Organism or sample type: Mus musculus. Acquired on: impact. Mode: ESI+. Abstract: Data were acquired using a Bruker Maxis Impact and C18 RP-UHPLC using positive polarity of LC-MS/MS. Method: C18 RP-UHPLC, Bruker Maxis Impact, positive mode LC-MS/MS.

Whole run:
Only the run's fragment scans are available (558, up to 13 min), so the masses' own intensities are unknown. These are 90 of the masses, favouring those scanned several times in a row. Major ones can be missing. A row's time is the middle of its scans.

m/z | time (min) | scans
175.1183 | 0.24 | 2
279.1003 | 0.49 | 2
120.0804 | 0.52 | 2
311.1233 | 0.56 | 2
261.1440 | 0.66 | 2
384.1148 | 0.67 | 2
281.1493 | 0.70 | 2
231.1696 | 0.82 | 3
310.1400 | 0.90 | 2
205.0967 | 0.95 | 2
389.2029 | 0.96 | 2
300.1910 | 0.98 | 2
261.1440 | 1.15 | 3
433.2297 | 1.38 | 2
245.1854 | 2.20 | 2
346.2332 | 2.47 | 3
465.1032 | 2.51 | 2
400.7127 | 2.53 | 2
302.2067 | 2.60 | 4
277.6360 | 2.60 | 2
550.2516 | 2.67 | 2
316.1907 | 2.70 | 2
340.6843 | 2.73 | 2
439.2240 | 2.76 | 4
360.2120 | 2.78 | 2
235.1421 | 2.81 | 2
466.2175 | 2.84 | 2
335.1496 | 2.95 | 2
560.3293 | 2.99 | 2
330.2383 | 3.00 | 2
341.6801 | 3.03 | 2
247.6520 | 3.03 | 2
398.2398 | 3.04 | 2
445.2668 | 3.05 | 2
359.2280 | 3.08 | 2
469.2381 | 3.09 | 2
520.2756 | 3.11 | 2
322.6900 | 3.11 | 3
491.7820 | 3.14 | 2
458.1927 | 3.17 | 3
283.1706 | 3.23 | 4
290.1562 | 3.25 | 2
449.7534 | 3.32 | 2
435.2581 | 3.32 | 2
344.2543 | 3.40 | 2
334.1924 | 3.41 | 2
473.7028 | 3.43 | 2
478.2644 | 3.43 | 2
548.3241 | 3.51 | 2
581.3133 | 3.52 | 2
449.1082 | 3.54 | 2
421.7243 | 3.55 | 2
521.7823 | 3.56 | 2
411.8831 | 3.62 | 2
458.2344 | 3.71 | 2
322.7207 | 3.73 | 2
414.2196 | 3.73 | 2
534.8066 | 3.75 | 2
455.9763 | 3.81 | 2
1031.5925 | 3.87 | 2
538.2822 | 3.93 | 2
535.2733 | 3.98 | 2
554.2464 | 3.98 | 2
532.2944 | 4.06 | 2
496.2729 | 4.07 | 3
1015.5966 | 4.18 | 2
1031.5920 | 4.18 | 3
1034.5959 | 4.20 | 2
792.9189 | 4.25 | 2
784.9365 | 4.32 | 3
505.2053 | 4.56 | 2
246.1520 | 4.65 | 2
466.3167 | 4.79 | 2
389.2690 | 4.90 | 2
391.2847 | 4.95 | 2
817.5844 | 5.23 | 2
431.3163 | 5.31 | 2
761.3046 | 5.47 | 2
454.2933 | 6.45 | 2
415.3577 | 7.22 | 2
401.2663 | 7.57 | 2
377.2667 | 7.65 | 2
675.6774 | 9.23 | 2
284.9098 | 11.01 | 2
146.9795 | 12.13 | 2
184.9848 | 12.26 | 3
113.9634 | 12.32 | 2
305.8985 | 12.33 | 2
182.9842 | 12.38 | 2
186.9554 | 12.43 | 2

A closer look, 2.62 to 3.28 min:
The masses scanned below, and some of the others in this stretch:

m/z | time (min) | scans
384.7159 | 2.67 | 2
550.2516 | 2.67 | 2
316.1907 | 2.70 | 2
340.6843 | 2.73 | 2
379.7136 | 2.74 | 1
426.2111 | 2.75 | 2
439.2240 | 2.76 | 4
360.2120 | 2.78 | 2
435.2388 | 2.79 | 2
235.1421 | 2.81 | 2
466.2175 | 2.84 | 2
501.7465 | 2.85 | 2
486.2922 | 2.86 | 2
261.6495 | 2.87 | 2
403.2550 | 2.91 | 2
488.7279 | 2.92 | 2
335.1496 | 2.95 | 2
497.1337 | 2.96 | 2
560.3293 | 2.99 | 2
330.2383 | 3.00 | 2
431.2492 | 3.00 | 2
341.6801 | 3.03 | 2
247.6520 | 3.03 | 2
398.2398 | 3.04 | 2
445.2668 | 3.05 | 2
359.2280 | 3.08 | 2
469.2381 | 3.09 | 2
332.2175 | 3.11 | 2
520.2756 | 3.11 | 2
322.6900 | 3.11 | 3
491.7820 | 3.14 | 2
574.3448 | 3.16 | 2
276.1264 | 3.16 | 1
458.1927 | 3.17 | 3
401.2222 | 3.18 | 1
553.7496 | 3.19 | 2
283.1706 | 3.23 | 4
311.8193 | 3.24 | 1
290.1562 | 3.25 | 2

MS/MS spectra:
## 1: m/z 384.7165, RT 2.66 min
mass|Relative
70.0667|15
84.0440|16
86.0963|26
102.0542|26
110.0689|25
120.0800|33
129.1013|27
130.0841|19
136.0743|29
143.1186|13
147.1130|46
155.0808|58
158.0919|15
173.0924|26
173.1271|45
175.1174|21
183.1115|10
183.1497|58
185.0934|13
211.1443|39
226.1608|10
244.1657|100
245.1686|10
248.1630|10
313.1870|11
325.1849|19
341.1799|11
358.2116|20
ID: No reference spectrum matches. No formula scored well. By mass alone: 158.0919 C6H12N3O2+, 155.0808 C7H11N2O2+, 102.0542 C4H8NO2+, 86.0963 C5H12N+, 84.0440 C4H6NO+. Often a marker: 86.0963 (leucine or isoleucine immonium), 84.0440 (glutamate or glutamine fragment); isomers are possible.

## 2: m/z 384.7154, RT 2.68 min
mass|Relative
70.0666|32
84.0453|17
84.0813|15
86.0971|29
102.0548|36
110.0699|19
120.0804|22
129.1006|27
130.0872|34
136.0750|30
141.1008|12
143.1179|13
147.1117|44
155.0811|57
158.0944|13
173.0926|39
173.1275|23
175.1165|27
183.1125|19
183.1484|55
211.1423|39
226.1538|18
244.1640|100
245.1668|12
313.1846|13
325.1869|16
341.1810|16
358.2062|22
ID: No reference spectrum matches. No formula scored well. By mass alone: 155.0811 C7H11N2O2+, 143.1179 C7H15N2O+, 136.0750 C8H10NO+, 102.0548 C4H8NO2+. Often a marker: 136.0750 (tyrosine immonium); isomers are possible.

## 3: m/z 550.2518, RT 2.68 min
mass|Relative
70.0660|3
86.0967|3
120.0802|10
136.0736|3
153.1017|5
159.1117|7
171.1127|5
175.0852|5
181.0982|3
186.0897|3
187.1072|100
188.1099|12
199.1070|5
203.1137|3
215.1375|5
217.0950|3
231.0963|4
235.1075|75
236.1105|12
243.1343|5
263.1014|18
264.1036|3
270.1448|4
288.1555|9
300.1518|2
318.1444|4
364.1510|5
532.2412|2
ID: Likely formula C25H35N5O9 ([M+H]+, ion C25H36N5O9+). Likely class: Polypeptides.
Ranked candidates for C25H35N5O9 [M+H]+: CC(NC(=O)C1CCCN1C(=O)C(NC(=O)C(Cc1ccccc1)NC(=O)C(N)CC(=O)O)C(C)O)C(=O)O (in silico) 0.21; other 0.79
Assigned peaks: m/z 153.1017 C8H13N2O+; m/z 159.1117 C7H15N2O2+; m/z 171.1127 C8H15N2O2+; m/z 187.1072 C8H15N2O3+; m/z 199.1070 C9H15N2O3+; m/z 235.1075 C12H15N2O3+; m/z 263.1014 C13H15N2O4+; m/z 288.1555 C12H22N3O5+; m/z 318.1444 C16H20N3O4+

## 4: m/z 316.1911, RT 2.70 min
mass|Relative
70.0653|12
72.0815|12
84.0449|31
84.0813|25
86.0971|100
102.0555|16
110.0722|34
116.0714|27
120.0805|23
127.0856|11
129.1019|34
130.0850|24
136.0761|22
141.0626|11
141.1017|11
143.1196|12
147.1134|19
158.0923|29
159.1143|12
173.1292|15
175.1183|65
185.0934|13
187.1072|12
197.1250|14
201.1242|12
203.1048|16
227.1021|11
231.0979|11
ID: Ion formula probably C19H26NO3+. The call may need more than this one scan.

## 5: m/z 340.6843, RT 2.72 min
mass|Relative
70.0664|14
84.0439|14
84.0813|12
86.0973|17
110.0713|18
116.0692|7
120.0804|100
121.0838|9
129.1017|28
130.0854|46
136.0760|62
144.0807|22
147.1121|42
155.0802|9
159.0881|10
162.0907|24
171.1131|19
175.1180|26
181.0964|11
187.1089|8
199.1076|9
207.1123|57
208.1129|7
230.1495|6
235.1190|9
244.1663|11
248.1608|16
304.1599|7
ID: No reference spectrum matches. No formula scored well. By mass alone: 110.0713 C5H8N3+, 84.0439 C4H6NO+. Often a marker: 110.0713 (histidine immonium); isomers are possible.

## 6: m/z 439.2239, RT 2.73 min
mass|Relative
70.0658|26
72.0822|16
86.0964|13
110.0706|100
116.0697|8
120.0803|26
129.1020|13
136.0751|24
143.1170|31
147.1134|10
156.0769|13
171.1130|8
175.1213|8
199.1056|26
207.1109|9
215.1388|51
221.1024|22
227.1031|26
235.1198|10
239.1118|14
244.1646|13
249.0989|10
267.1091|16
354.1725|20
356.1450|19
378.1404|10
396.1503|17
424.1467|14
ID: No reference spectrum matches. No formula scored well. By mass alone: 136.0751 C8H10NO+, 116.0697 C5H10NO2+, 110.0706 C5H8N3+, 86.0964 C5H12N+. Often a marker: 136.0751 (tyrosine immonium), 110.0706 (histidine immonium); isomers are possible.

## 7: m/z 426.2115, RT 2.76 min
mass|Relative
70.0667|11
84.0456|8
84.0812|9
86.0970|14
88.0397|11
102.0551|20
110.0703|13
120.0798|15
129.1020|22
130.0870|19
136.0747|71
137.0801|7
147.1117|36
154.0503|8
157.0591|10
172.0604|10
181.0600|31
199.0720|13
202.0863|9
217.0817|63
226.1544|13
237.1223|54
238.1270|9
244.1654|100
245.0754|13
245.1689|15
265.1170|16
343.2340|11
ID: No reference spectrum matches. No formula scored well. By mass alone: 102.0551 C4H8NO2+, 88.0397 C3H6NO2+.

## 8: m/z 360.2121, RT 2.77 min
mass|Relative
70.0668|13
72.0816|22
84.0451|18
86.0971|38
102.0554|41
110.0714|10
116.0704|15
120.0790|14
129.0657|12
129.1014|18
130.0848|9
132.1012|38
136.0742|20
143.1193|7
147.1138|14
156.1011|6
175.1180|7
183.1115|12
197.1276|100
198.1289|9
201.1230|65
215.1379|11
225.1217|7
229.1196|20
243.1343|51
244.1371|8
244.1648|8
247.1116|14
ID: Likely formula C16H29N3O6 ([M+H]+, ion C16H30N3O6+).
Ranked candidates for C16H29N3O6 [M+H]+: Val-Glu-Leu, CC(C)CC(NC(=O)C(CCC(=O)O)NC(=O)C(N)C(C)C)C(=O)O 0.11; Glu-Leu-Val, CC(C)CC(NC(=O)C(N)CCC(=O)O)C(=O)NC(C(=O)O)C(C)C 0.06; Val-Glu-Ile, CCC(C)C(NC(=O)C(CCC(=O)O)NC(=O)C(N)C(C)C)C(=O)O 0.06; Glu-Val-Leu, CC(C)CC(NC(=O)C(NC(=O)C(N)CCC(=O)O)C(C)C)C(=O)O 0.04; Glu-Ile-Val, CCC(C)C(NC(=O)C(N)CCC(=O)O)C(=O)NC(C(=O)O)C(C)C 0.03; other 0.70
Assigned peaks: m/z 72.0816 C4H10N+; m/z 84.0451 C4H6NO+; m/z 86.0971 C5H12N+; m/z 102.0554 C4H8NO2+; m/z 110.0714 C5H8N3+; m/z 116.0704 C5H10NO2+; m/z 129.0657 C5H9N2O2+; m/z 132.1012 C6H14NO2+; m/z 156.1011 C8H14NO2+; m/z 183.1115 C9H15N2O2+ loss of C7H15NO4; m/z 197.1276 C10H17N2O2+ loss of C6H13NO4; m/z 201.1230 C9H17N2O3+ loss of C7H13NO3; m/z 215.1379 C10H19N2O3+ loss of C6H11NO3; m/z 229.1196 C13H15N3O+•; m/z 243.1343 C11H19N2O4+ loss of C5H11NO2; m/z 244.1648 C11H22N3O3+ loss of C5H8O3

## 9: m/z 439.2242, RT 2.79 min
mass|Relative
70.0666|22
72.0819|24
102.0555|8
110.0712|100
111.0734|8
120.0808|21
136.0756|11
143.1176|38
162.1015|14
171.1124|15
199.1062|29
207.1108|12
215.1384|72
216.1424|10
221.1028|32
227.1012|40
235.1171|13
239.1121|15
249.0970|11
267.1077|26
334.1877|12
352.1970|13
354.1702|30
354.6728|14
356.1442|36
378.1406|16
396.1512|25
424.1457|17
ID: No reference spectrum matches. No formula scored well. By mass alone: 171.1124 C8H15N2O2+, 143.1176 C7H15N2O+, 136.0756 C8H10NO+, 110.0712 C5H8N3+. Often a marker: 110.0712 (histidine immonium); isomers are possible.

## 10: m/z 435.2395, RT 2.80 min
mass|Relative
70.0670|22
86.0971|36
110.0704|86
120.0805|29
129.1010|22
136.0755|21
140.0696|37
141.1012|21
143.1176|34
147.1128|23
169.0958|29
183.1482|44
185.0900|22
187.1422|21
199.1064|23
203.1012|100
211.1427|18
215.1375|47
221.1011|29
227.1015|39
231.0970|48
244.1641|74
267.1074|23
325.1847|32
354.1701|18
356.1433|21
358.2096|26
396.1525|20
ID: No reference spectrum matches. No formula scored well. By mass alone: 143.1176 C7H15N2O+, 136.0755 C8H10NO+, 110.0704 C5H8N3+. Often a marker: 136.0755 (tyrosine immonium), 110.0704 (histidine immonium); isomers are possible.

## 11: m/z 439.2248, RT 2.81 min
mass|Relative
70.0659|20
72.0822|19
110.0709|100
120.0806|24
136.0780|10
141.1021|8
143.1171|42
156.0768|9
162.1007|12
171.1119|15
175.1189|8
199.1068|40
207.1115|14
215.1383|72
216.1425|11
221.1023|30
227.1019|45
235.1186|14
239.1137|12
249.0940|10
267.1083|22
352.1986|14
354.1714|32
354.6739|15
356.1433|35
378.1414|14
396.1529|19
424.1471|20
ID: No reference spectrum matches. No formula scored well. By mass alone: 156.0768 C6H10N3O2+, 141.1021 C7H13N2O+, 110.0709 C5H8N3+. Often a marker: 110.0709 (histidine immonium); isomers are possible.

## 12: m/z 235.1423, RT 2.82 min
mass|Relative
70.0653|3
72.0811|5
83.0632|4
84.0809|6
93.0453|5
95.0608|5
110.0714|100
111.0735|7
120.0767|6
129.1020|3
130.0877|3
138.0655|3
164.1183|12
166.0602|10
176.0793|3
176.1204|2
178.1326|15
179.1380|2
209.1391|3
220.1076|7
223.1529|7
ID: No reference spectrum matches. No formula scored well. By mass alone: 84.0809 C5H10N+.

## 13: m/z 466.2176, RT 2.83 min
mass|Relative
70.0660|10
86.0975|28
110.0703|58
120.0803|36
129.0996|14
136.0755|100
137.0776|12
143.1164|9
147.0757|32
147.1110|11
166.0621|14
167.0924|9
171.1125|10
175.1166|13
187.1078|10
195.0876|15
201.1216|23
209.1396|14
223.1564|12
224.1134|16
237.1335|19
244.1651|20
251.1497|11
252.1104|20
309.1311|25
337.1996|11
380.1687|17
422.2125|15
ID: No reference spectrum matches. No formula scored well. By mass alone: 171.1125 C8H15N2O2+, 167.0924 C7H11N4O+, 147.0757 C5H11N2O3+, 136.0755 C8H10NO+. Often a marker: 136.0755 (tyrosine immonium); isomers are possible.

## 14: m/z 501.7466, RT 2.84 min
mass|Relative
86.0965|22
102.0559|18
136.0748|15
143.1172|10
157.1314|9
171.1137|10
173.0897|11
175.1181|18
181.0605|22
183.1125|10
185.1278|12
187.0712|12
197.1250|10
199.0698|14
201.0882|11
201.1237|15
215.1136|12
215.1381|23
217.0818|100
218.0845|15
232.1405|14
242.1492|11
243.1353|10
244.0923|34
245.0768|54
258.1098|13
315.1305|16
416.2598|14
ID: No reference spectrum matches. No formula scored well. By mass alone: 143.1172 C7H15N2O+, 86.0965 C5H12N+. Often a marker: 86.0965 (leucine or isoleucine immonium); isomers are possible.

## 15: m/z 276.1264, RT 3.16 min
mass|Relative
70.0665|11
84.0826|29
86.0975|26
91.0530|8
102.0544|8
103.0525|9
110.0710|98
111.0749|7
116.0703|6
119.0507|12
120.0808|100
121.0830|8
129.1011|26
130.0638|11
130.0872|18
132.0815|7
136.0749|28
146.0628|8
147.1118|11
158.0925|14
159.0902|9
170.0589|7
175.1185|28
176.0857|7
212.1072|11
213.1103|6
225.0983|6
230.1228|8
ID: Ion formula probably C12H22NO4S+. The call may need more than this one scan.

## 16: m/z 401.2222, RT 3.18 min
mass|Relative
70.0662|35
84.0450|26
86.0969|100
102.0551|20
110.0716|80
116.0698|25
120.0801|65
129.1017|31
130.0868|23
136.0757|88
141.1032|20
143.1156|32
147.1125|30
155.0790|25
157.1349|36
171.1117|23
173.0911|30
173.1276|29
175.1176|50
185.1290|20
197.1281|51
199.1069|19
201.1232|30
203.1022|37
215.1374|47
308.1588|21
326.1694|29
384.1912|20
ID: Ion formula probably C18H33N4O4S+. Another ion of the same compound would help confirm this.
Assigned peaks: m/z 84.0450 C4H6NO+; m/z 86.0969 C5H12N+; m/z 102.0551 C4H8NO2+; m/z 110.0716 C5H8N3+; m/z 116.0698 C5H10NO2+; m/z 130.0868 C6H12NO2+; m/z 136.0757 C8H10NO+; m/z 171.1117 C8H15N2O2+; m/z 173.0911 C7H13N2O3+; m/z 173.1276 C8H17N2O2+; m/z 175.1176 C6H15N4O2+; m/z 197.1281 C10H17N2O2+; m/z 199.1069 C9H15N2O3+; m/z 201.1232 C9H17N2O3+; m/z 203.1022 C8H15N2O4+ loss of C10H18N2S; m/z 308.1588 C15H22N3O4+

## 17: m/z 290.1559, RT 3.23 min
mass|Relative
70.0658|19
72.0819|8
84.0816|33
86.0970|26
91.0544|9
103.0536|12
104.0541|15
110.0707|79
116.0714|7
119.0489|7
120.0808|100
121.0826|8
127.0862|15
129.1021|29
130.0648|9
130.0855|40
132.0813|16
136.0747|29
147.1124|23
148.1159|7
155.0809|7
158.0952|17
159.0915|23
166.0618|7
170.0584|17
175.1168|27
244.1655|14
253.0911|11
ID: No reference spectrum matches. No formula scored well. By mass alone: 130.0648 C9H8N+, 103.0536 C8H7+, 91.0544 C7H7+.

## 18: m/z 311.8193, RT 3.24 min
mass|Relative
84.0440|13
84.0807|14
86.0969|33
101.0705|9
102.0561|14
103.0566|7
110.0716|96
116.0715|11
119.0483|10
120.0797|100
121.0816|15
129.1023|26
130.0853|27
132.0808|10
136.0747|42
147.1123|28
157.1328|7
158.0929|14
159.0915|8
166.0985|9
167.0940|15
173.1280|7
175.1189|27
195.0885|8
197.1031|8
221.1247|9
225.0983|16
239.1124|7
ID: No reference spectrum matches. No formula scored well. By mass alone: 101.0705 C4H9N2O+, 84.0807 C5H10N+, 84.0440 C4H6NO+.

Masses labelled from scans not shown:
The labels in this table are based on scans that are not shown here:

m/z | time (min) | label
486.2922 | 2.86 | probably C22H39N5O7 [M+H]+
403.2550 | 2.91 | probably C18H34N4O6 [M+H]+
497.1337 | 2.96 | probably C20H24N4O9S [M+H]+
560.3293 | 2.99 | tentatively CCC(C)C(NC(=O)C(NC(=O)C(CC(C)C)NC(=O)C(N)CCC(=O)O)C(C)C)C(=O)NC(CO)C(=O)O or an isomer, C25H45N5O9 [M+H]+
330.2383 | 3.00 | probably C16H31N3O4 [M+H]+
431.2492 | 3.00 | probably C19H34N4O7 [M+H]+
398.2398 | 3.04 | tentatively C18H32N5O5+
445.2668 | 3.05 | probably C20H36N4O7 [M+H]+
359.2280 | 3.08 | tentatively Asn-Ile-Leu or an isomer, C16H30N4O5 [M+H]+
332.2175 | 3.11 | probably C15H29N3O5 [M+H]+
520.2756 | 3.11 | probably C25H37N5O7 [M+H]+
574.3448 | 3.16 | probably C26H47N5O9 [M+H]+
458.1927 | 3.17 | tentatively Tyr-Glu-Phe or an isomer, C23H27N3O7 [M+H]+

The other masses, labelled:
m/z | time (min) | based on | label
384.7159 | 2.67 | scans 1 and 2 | unknown
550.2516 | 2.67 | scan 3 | probably C25H35N5O9 [M+H]+
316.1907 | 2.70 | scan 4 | tentatively C19H26NO3+
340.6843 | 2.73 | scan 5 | unknown
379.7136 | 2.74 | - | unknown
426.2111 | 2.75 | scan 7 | unknown
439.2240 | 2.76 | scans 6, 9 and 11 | unknown
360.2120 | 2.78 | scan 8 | probably C16H29N3O6 [M+H]+
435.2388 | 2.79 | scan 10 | unknown
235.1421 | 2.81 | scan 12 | unknown
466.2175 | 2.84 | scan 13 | unknown
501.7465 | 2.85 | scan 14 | unknown
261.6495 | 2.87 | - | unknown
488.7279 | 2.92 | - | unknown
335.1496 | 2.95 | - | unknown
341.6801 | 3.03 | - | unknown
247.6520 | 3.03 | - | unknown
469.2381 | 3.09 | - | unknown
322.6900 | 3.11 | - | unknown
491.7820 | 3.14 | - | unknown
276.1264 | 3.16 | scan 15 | tentatively C12H22NO4S+
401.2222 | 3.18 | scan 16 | tentatively C18H33N4O4S+
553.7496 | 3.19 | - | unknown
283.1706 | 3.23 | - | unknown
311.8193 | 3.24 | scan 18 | unknown
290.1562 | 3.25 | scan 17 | unknown